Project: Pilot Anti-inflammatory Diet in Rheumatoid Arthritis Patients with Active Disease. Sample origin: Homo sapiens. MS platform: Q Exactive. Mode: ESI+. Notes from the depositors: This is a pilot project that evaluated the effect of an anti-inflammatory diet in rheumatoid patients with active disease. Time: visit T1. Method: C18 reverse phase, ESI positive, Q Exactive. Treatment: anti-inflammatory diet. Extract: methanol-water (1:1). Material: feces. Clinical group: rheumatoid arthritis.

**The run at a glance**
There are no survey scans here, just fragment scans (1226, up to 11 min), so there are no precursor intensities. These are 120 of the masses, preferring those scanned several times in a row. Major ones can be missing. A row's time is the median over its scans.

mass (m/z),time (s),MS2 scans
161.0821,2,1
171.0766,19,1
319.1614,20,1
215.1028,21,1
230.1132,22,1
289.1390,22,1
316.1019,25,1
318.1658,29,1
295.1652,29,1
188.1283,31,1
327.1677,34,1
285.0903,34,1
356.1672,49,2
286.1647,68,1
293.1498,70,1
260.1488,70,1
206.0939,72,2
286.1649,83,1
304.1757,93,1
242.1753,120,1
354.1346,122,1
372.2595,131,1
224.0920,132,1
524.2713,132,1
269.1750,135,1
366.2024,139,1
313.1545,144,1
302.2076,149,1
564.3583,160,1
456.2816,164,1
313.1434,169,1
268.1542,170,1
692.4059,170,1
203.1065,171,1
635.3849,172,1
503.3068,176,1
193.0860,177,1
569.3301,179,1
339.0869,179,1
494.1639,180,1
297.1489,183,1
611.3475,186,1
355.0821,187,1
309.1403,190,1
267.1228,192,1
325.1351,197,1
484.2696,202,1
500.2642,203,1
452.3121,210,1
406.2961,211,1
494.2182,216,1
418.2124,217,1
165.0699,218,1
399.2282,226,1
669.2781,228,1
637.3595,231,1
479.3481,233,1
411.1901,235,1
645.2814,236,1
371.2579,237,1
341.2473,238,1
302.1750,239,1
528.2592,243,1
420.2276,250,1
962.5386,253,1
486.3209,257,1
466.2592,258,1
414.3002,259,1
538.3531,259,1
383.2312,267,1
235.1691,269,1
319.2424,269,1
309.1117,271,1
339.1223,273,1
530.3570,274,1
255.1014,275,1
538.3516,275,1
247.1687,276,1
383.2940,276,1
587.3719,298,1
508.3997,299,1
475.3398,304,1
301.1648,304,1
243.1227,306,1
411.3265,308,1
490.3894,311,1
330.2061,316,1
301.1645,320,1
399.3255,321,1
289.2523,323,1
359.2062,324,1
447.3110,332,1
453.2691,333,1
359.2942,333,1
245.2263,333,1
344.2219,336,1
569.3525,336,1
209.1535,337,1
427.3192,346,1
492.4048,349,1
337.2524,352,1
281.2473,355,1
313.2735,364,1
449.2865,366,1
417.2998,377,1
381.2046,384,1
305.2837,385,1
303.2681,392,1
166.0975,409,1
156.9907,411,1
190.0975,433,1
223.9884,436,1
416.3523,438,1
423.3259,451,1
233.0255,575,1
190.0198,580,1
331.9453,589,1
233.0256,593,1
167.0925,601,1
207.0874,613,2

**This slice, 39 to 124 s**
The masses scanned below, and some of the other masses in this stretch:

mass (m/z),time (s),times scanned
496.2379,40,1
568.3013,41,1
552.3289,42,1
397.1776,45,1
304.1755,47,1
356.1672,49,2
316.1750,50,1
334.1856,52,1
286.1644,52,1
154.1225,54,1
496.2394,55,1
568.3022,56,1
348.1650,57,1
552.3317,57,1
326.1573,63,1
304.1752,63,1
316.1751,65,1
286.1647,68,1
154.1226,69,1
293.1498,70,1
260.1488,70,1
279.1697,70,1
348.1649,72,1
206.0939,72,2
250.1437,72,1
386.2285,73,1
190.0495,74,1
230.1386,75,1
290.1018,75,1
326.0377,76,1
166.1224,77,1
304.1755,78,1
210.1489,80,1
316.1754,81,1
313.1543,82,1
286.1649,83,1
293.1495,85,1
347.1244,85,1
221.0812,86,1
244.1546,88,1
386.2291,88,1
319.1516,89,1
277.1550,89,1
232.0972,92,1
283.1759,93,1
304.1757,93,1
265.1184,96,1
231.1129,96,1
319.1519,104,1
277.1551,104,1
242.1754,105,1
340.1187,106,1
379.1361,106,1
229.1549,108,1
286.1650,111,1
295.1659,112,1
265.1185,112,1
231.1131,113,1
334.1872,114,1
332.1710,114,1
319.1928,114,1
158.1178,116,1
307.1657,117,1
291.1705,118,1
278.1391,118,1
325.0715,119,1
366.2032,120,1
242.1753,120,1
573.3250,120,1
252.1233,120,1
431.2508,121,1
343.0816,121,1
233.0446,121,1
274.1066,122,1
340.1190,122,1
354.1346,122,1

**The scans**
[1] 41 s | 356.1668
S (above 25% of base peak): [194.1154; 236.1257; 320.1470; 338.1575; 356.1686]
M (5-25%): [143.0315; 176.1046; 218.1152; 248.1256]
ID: Likely formula C15H27NO7 ([M+Na]+, ion C15H27NNaO7+).
Peak assignments:
356.1686 = precursor
338.1575 = C15H25NNaO6+ loss of H2O
248.1256 = C12H19NNaO3+
236.1257 = C11H19NNaO3+
218.1152 = C11H17NNaO2+
194.1154 = C9H17NNaO2+
176.1046 = C9H15NNaO+
143.0315 = C4H8NaO4+

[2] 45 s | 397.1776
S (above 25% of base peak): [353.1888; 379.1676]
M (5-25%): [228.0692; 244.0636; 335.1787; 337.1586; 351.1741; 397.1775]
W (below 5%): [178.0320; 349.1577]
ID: Neutral losses: H2O to 379.1676, CO2 to 353.1888.

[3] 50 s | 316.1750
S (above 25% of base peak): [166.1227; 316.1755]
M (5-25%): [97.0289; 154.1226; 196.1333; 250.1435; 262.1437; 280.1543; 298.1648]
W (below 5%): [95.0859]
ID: Ion formula C15H26NO6+; adduct and structure open.
Peak assignments:
316.1755 = precursor
298.1648 = C15H24NO5+ loss of H2O
280.1543 = C15H22NO4+ loss of 2 H2O
262.1437 = C15H20NO3+ loss of 3 H2O
250.1435 = C14H20NO3+
196.1333 = C11H18NO2+
166.1227 = C10H16NO+
154.1226 = C9H16NO+
97.0289 = C5H5O2+
95.0859 = C7H11+

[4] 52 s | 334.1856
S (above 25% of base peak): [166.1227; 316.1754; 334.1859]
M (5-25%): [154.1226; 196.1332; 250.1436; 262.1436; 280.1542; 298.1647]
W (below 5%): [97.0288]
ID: Likely formula C15H27NO7 ([M+H]+, ion C15H28NO7+).
Peak assignments:
334.1859 = precursor
316.1754 = C15H26NO6+ loss of H2O
298.1647 = C15H24NO5+ loss of 2 H2O
280.1542 = C15H22NO4+ loss of 3 H2O
262.1436 = C15H20NO3+
250.1436 = C14H20NO3+
196.1332 = C11H18NO2+
166.1227 = C10H16NO+
154.1226 = C9H16NO+
97.0288 = C5H5O2+

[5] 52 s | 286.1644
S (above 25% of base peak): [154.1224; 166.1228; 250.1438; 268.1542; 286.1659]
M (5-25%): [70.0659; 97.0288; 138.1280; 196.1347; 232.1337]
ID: Likely formula C14H23NO5 ([M+H]+, ion C14H24NO5+).
Peak assignments:
286.1659 = precursor
268.1542 = C14H22NO4+ loss of H2O
250.1438 = C14H20NO3+ loss of 2 H2O
232.1337 = C14H18NO2+ loss of 3 H2O
166.1228 = C10H16NO+
154.1224 = C9H16NO+
138.1280 = C9H16N+
97.0288 = C5H5O2+
70.0659 = C4H8N+

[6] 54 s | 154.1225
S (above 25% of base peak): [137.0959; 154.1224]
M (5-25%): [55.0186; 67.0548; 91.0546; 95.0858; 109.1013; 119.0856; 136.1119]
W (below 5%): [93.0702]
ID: Ion formula C9H16NO+; adduct and structure open.
Peak assignments:
154.1224 = precursor
137.0959 = C9H13O+ loss of NH3
136.1119 = C9H14N+ loss of H2O
119.0856 = C9H11+ loss of H2O + NH3
109.1013 = C8H13+ loss of CH3NO
95.0858 = C7H11+ loss of C2H5NO
93.0702 = C7H9+ loss of C2H7NO
91.0546 = C7H7+
67.0548 = C5H7+ loss of C4H9NO
55.0186 = C3H3O+ loss of C6H13N

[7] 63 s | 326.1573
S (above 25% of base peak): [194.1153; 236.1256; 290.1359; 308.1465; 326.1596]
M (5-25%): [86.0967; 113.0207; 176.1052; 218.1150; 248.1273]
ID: Likely formula C14H25NO6 ([M+Na]+, ion C14H25NNaO6+).
Peak assignments:
326.1596 = precursor
308.1465 = C14H23NNaO5+ loss of H2O
236.1256 = C11H19NNaO3+ loss of C3H6O3
218.1150 = C11H17NNaO2+
194.1153 = C9H17NNaO2+
176.1052 = C9H15NNaO+
113.0207 = C3H6NaO3+
86.0967 = C5H12N+
Possible structures for C14H25NO6 [M+Na]+ (probability):
0.29 CC(C)CC1CC(=O)N(CC2(O)OCC(O)C(O)C2O)C1
0.71 other

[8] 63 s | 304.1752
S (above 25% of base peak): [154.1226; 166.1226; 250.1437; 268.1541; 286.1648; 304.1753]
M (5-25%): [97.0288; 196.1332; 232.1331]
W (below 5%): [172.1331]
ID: Appears at about the same time as scan 7, and the two masses fit one molecule, C14H25NO6, as [M+Na]+ there and [M+H]+ here. The ion is then C14H26NO6+.
Peak assignments:
304.1753 = precursor
286.1648 = C14H24NO5+ loss of H2O
268.1541 = C14H22NO4+ loss of 2 H2O
250.1437 = C14H20NO3+ loss of 3 H2O
232.1331 = C14H18NO2+
196.1332 = C11H18NO2+
172.1331 = C9H18NO2+
166.1226 = C10H16NO+
154.1226 = C9H16NO+
97.0288 = C5H5O2+
Possible structures for C14H25NO6 [M+H]+ (probability):
0.14 O=C(O)CC1(CNCC2(O)OCC(O)C2O)CCCCC1 (in silico)
0.03 CC(C)CC1CC(=O)N(CC2(O)OCC(O)C(O)C2O)C1
0.83 other

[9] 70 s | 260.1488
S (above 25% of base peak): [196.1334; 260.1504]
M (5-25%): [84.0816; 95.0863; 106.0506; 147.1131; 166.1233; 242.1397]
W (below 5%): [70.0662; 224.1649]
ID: Likely formula C12H21NO5 ([M+H]+, ion C12H22NO5+).
Peak assignments:
260.1504 = precursor
242.1397 = C12H20NO4+ loss of H2O
196.1334 = C11H18NO2+ loss of CH2O2 + H2O
166.1233 = C10H16NO+ loss of C2H6O4
106.0506 = C3H8NO3+
95.0863 = C7H11+
84.0816 = C5H10N+

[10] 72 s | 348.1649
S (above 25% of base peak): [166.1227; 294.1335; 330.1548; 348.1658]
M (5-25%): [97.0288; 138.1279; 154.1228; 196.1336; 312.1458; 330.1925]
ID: Ion formula C15H26NO8+; adduct and structure open.
Peak assignments:
348.1658 = precursor
330.1548 = C15H24NO7+ loss of H2O
294.1335 = C15H20NO5+ loss of 3 H2O
196.1336 = C11H18NO2+
166.1227 = C10H16NO+
154.1228 = C9H16NO+
138.1279 = C9H16N+
97.0288 = C5H5O2+

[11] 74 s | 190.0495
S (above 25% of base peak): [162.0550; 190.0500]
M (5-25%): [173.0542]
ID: Likely formula C10H7NO3 ([M+H]+, ion C10H8NO3+).
Peak assignments:
190.0500 = precursor
162.0550 = C9H8NO2+ loss of CO
Possible structures for C10H7NO3 [M+H]+ (probability):
0.47 Kynurenic acid, O=C(O)c1cc(=O)c2ccccc2[nH]1
0.53 other

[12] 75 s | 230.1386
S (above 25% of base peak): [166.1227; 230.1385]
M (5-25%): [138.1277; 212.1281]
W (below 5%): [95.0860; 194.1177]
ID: Likely formula C11H19NO4 ([M+H]+, ion C11H20NO4+). Likely class: Carboxylic acids and derivatives.
Peak assignments:
230.1385 = precursor
212.1281 = C11H18NO3+ loss of H2O
166.1227 = C10H16NO+ loss of CH2O2 + H2O
138.1277 = C9H16N+ loss of C2H4O4
95.0860 = C7H11+
Possible structures for C11H19NO4 [M+H]+ (probability):
0.13 O=C(O)CNCC1(CC(=O)O)CCCCC1 (in silico)
0.03 CCCCCCC(=CC(=O)O)NCC(=O)O (in silico)
0.84 other

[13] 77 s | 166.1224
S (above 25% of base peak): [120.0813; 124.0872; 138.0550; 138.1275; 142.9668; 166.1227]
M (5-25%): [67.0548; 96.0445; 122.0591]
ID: Tentative composition C10H16NO+. May be an in-source fragment.

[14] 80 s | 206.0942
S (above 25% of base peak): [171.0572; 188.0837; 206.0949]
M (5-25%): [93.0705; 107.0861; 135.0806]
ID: Tentative composition C9H17ClNO2+.
Peak assignments:
206.0949 = precursor
188.0837 = C9H15ClNO+ loss of H2O
171.0572 = C9H12ClO+ loss of H2O + NH3
107.0861 = C8H11+
93.0705 = C7H9+

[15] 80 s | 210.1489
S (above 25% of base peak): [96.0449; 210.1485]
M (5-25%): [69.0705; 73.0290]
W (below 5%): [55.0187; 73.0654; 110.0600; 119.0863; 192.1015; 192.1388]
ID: Ion formula C12H20NO2+; adduct and structure open.
Peak assignments:
210.1485 = precursor
192.1388 = C12H18NO+ loss of H2O
119.0863 = C9H11+ loss of C3H9NO2
110.0600 = C6H8NO+
96.0449 = C5H6NO+
73.0290 = C3H5O2+
69.0705 = C5H9+
55.0187 = C3H3O+

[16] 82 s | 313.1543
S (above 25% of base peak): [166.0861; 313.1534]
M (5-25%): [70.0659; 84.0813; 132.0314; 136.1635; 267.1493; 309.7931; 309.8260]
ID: Ion formula C18H21N2O3+; adduct and structure open.
Peak assignments:
313.1534 = precursor
267.1493 = C17H19N2O+ loss of CH2O2
166.0861 = C9H12NO2+
132.0314 = C7H4N2O+•
84.0813 = C5H10N+
70.0659 = C4H8N+

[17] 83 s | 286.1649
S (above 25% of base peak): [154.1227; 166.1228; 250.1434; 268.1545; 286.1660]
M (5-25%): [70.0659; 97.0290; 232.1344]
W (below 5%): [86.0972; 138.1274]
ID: Likely formula C14H23NO5 ([M+H]+, ion C14H24NO5+).
Peak assignments:
286.1660 = precursor
268.1545 = C14H22NO4+ loss of H2O
250.1434 = C14H20NO3+ loss of 2 H2O
232.1344 = C14H18NO2+ loss of 3 H2O
166.1228 = C10H16NO+
154.1227 = C9H16NO+
138.1274 = C9H16N+
97.0290 = C5H5O2+
86.0972 = C5H12N+
70.0659 = C4H8N+

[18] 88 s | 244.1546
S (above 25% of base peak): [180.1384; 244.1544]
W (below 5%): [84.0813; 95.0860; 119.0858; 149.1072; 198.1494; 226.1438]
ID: Ion formula C12H22NO4+; adduct and structure open.
Peak assignments:
244.1544 = precursor
226.1438 = C12H20NO3+ loss of H2O
180.1384 = C11H18NO+ loss of CH2O2 + H2O
95.0860 = C7H11+

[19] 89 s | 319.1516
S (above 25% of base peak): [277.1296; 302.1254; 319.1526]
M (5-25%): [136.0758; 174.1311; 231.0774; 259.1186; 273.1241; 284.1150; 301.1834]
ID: Tentative composition C14H19N6O3+.
Peak assignments:
319.1526 = precursor
302.1254 = C14H16N5O3+ loss of NH3
284.1150 = C14H14N5O2+ loss of H2O + NH3
277.1296 = C13H17N4O3+ loss of CH2N2
259.1186 = C13H15N4O2+ loss of CH4N2O
231.0774 = C12H11N2O3+ loss of C2H8N4
136.0758 = C8H10NO+

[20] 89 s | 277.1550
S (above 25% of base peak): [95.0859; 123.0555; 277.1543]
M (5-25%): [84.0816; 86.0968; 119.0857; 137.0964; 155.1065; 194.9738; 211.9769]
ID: Ion formula C15H21N2O3+; adduct and structure open.
Peak assignments:
277.1543 = precursor
155.1065 = C9H15O2+
137.0964 = C9H13O+
123.0555 = C6H7N2O+
119.0857 = C9H11+
95.0859 = C7H11+
86.0968 = C5H12N+
84.0816 = C5H10N+

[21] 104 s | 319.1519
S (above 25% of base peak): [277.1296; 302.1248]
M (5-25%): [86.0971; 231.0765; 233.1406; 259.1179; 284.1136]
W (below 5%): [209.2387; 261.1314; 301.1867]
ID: Neutral losses: NH3 to 302.1248. By mass alone: 86.0971 C5H12N+.

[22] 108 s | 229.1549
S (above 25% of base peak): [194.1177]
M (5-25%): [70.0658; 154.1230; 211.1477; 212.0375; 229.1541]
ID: Ion formula C11H21N2O3+; adduct and structure open.
Peak assignments:
229.1541 = precursor
194.1177 = C11H16NO2+ loss of H2O + NH3
154.1230 = C9H16NO+ loss of C2H5NO2
70.0658 = C4H8N+

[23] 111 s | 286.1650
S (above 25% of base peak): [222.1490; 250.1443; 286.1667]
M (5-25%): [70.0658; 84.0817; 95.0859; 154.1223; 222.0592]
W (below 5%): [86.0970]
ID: Likely formula C14H23NO5 ([M+H]+, ion C14H24NO5+).
Peak assignments:
286.1667 = precursor
250.1443 = C14H20NO3+ loss of 2 H2O
222.1490 = C13H20NO2+ loss of CH2O2 + H2O
154.1223 = C9H16NO+
95.0859 = C7H11+
86.0970 = C5H12N+
84.0817 = C5H10N+
70.0658 = C4H8N+

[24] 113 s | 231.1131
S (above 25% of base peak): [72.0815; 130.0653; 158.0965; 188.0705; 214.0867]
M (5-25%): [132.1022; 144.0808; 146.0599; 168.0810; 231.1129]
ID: [M+H]+ of C13H14N2O2, probably Tetrahydroharman-3-carboxylic acid, CC1NC(C(=O)O)Cc2c1[nH]c1ccccc21.
Peak assignments:
231.1129 = precursor
214.0867 = C13H12NO2+ loss of NH3
188.0705 = C11H10NO2+ loss of C2H5N
168.0810 = C12H10N+ loss of CH5NO2
158.0965 = C11H12N+ loss of C2H3NO2
146.0599 = C9H8NO+ loss of C4H7NO
144.0808 = C10H10N+ loss of C3H5NO2
130.0653 = C9H8N+ indolylmethyl (quinolinium)
72.0815 = C4H10N+
Possible structures for C13H14N2O2 [M+H]+ (probability):
0.75 Tetrahydroharman-3-carboxylic acid, CC1NC(C(=O)O)Cc2c1[nH]c1ccccc21
0.04 CC1c2c([nH]c3ccccc23)CNC1C(=O)O
0.21 other

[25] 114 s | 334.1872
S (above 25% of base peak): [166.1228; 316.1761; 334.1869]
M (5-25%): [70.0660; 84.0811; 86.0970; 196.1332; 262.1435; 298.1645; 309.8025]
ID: Likely formula C15H27NO7 ([M+H]+, ion C15H28NO7+).
Peak assignments:
334.1869 = precursor
316.1761 = C15H26NO6+ loss of H2O
298.1645 = C15H24NO5+ loss of 2 H2O
262.1435 = C15H20NO3+
196.1332 = C11H18NO2+
166.1228 = C10H16NO+
86.0970 = C5H12N+
84.0811 = C5H10N+
70.0660 = C4H8N+

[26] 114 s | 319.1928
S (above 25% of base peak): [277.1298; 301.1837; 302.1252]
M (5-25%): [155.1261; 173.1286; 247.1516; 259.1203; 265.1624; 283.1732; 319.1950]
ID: Neutral losses: H2O to 301.1837, 2 H2O to 283.1732, 3 H2O to 265.1624.

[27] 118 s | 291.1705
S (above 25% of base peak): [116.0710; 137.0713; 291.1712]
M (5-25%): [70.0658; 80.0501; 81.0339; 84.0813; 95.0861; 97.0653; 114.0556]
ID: Likely formula C16H22N2O3 ([M+H]+, ion C16H23N2O3+).
Peak assignments:
291.1712 = precursor
137.0713 = C7H9N2O+
116.0710 = C5H10NO2+
114.0556 = C5H8NO2+
97.0653 = C6H9O+
95.0861 = C7H11+
84.0813 = C5H10N+
81.0339 = C5H5O+
80.0501 = C5H6N+
70.0658 = C4H8N+

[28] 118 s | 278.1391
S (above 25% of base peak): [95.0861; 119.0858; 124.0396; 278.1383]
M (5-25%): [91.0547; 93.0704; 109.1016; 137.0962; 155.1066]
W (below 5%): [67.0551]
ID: Ion formula C15H20NO4+; adduct and structure open.
Peak assignments:
278.1383 = precursor
155.1066 = C9H15O2+
137.0962 = C9H13O+
124.0396 = C6H6NO2+
119.0858 = C9H11+
109.1016 = C8H13+
95.0861 = C7H11+
93.0704 = C7H9+
91.0547 = C7H7+
67.0551 = C5H7+

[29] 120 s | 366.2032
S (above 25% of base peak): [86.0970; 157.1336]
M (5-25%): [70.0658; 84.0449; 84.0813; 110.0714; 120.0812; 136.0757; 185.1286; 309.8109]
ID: Likely formula C18H27N3O5 ([M+H]+, ion C18H28N3O5+).
Peak assignments:
185.1286 = C9H17N2O2+
157.1336 = C8H17N2O+
136.0757 = C8H10NO+
120.0812 = C8H10N+
110.0714 = C5H8N3+
86.0970 = C5H12N+
84.0813 = C5H10N+
84.0449 = C4H6NO+
70.0658 = C4H8N+
Possible structures for C18H27N3O5 [M+H]+ (probability):
0.17 Ile-Ala-Tyr, CCC(C)C(N)C(=O)NC(C)C(=O)NC(Cc1ccc(O)cc1)C(=O)O
0.10 Ala-Ile-Tyr, CCC(C)C(NC(=O)C(C)N)C(=O)NC(Cc1ccc(O)cc1)C(=O)O
0.06 Leu-Ala-Tyr, CC(C)CC(N)C(=O)NC(C)C(=O)NC(Cc1ccc(O)cc1)C(=O)O
0.67 other

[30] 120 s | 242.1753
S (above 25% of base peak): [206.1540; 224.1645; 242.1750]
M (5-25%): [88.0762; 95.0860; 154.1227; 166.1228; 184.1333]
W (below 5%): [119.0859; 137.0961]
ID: Likely formula C13H23NO3 ([M+H]+, ion C13H24NO3+).
Peak assignments:
242.1750 = precursor
224.1645 = C13H22NO2+ loss of H2O
206.1540 = C13H20NO+ loss of 2 H2O
184.1333 = C10H18NO2+ loss of C3H6O
166.1228 = C10H16NO+ loss of C3H8O2
154.1227 = C9H16NO+ loss of C4H8O2
119.0859 = C9H11+
95.0860 = C7H11+
88.0762 = C4H10NO+

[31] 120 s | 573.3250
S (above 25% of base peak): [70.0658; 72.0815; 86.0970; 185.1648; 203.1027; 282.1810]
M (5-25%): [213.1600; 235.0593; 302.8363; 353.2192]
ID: By mass alone: 86.0970 C5H12N+, 70.0658 C4H8N+. Commonly read as 86.0970 (leucine or isoleucine immonium), 70.0658 (proline immonium), though other structures fit.

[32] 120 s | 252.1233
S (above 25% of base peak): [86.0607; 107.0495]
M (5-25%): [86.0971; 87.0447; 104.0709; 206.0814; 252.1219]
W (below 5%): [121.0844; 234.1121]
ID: Likely formula C13H17NO4 ([M+H]+, ion C13H18NO4+).
Peak assignments:
252.1219 = precursor
206.0814 = C11H12NO3+ loss of C2H6O
107.0495 = C7H7O+
104.0709 = C4H10NO2+
87.0447 = C4H7O2+
86.0971 = C5H12N+
86.0607 = C4H8NO+
Possible structures for C13H17NO4 [M+H]+ (probability):
0.21 O=C(O)CCCNC(=O)CCc1ccc(O)cc1 (in silico)
0.79 other

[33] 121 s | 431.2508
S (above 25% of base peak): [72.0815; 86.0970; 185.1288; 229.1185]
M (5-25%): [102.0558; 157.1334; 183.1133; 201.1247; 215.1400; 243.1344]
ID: Likely formula C19H34N4O7 ([M+H]+, ion C19H35N4O7+).
Peak assignments:
243.1344 = C11H19N2O4+
229.1185 = C10H17N2O4+
215.1400 = C10H19N2O3+
201.1247 = C9H17N2O3+
185.1288 = C9H17N2O2+
183.1133 = C9H15N2O2+
157.1334 = C8H17N2O+
102.0558 = C4H8NO2+
86.0970 = C5H12N+
72.0815 = C4H10N+

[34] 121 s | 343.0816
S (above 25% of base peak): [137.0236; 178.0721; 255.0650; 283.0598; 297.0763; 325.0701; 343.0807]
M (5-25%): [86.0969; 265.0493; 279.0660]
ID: Neutral losses: CH2O2 to 297.0763, CH2O2 + H2O to 279.0660. By mass alone: 86.0969 C5H12N+. Commonly read as 86.0969 (leucine or isoleucine immonium), though other structures fit.

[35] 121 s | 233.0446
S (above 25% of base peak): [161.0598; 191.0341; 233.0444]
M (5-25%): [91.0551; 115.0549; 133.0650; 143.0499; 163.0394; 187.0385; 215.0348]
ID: Ion formula C12H9O5+; adduct and structure open.
Peak assignments:
233.0444 = precursor
215.0348 = C12H7O4+ loss of H2O
191.0341 = C10H7O4+ loss of C2H2O
187.0385 = C11H7O3+ loss of CH2O2
163.0394 = C9H7O3+ loss of C3H2O2
161.0598 = C10H9O2+ loss of C2O3
143.0499 = C10H7O+ loss of C2H2O4
133.0650 = C9H9O+ loss of C3O4
115.0549 = C9H7+

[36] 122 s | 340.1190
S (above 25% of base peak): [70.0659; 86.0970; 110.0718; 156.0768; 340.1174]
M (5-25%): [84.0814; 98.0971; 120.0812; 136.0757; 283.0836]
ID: By mass alone: 156.0768 C6H10N3O2+, 136.0757 C8H10NO+, 120.0812 C8H10N+, 110.0718 C5H8N3+, 98.0971 C6H12N+, 86.0970 C5H12N+, 84.0814 C5H10N+. Commonly read as 136.0757 (tyrosine immonium), 120.0812 (phenylalanine immonium), 110.0718 (histidine immonium), though other structures fit.

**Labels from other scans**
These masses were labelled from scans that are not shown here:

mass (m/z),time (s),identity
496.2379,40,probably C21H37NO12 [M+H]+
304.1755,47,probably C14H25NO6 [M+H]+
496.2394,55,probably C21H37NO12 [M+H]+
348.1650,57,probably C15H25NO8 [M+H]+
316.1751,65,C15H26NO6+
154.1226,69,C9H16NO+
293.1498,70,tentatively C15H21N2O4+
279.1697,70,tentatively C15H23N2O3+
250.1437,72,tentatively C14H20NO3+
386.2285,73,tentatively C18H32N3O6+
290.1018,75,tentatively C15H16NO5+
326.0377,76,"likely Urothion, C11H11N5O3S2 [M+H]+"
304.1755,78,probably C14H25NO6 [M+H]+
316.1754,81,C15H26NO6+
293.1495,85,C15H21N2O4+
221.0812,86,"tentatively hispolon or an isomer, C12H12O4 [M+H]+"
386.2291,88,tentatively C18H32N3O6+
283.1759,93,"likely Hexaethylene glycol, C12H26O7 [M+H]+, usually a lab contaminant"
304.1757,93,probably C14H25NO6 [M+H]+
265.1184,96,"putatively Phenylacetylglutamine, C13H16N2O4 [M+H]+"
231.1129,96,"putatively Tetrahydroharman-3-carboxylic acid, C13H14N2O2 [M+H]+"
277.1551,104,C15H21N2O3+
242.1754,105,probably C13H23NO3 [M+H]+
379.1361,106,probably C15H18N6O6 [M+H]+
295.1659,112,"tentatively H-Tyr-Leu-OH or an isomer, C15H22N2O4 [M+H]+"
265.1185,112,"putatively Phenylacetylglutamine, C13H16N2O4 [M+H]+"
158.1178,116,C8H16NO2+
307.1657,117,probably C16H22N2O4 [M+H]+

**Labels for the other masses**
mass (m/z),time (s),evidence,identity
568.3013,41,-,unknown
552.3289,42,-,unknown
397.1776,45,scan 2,unknown
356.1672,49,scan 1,probably C15H27NO7 [M+Na]+
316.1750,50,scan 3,C15H26NO6+
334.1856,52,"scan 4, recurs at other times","probably C15H27NO7 [M+H]+ (perhaps background, or a peak's tail)"
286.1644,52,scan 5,probably C14H23NO5 [M+H]+
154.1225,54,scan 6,C9H16NO+
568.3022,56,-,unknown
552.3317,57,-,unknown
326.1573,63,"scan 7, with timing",probably [M+Na]+ of the molecule that gives 304.1752 (C14H25NO6)
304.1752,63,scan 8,probably C14H25NO6 [M+H]+
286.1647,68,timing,probably [M+H-H2O]+ of the molecule that gives 304.1752 (C14H25NO6)
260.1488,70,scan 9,probably C12H21NO5 [M+H]+
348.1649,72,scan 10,C15H26NO8+
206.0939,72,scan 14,tentatively C9H17ClNO2+
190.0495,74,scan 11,probably C10H7NO3 [M+H]+
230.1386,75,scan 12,probably C11H19NO4 [M+H]+
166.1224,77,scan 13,tentatively C10H16NO+
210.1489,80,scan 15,C12H20NO2+
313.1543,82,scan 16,C18H21N2O3+
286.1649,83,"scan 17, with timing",probably [M+H-H2O]+ of the molecule that gives 304.1755 (C14H25NO6)
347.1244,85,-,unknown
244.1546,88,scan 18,C12H22NO4+
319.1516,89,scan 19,tentatively C14H19N6O3+
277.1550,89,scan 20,C15H21N2O3+
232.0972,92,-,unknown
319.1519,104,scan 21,unknown
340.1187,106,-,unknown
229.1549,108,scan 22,C11H21N2O3+
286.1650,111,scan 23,probably C14H23NO5 [M+H]+
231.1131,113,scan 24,"likely Tetrahydroharman-3-carboxylic acid, C13H14N2O2 [M+H]+"
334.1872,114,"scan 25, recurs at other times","probably C15H27NO7 [M+H]+ (perhaps background, or a peak's tail)"
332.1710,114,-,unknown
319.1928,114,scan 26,unknown
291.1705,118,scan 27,probably C16H22N2O3 [M+H]+
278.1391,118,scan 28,C15H20NO4+
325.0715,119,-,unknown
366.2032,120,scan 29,probably C18H27N3O5 [M+H]+
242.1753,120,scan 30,probably C13H23NO3 [M+H]+
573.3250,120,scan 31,unknown
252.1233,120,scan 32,probably C13H17NO4 [M+H]+
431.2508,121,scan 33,probably C19H34N4O7 [M+H]+
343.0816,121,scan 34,unknown
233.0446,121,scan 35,C12H9O5+
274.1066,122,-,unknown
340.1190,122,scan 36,unknown
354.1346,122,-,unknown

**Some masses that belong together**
- At 63 s, 3 masses probably come from one molecule, C14H25NO6: 304.1752 [M+H]+, 326.1573 [M+Na]+ and 286.1647 [M+H-H2O]+.
- At 78 s, 2 masses probably come from one molecule, C14H25NO6: 304.1755 [M+H]+ and 286.1649 [M+H-H2O]+.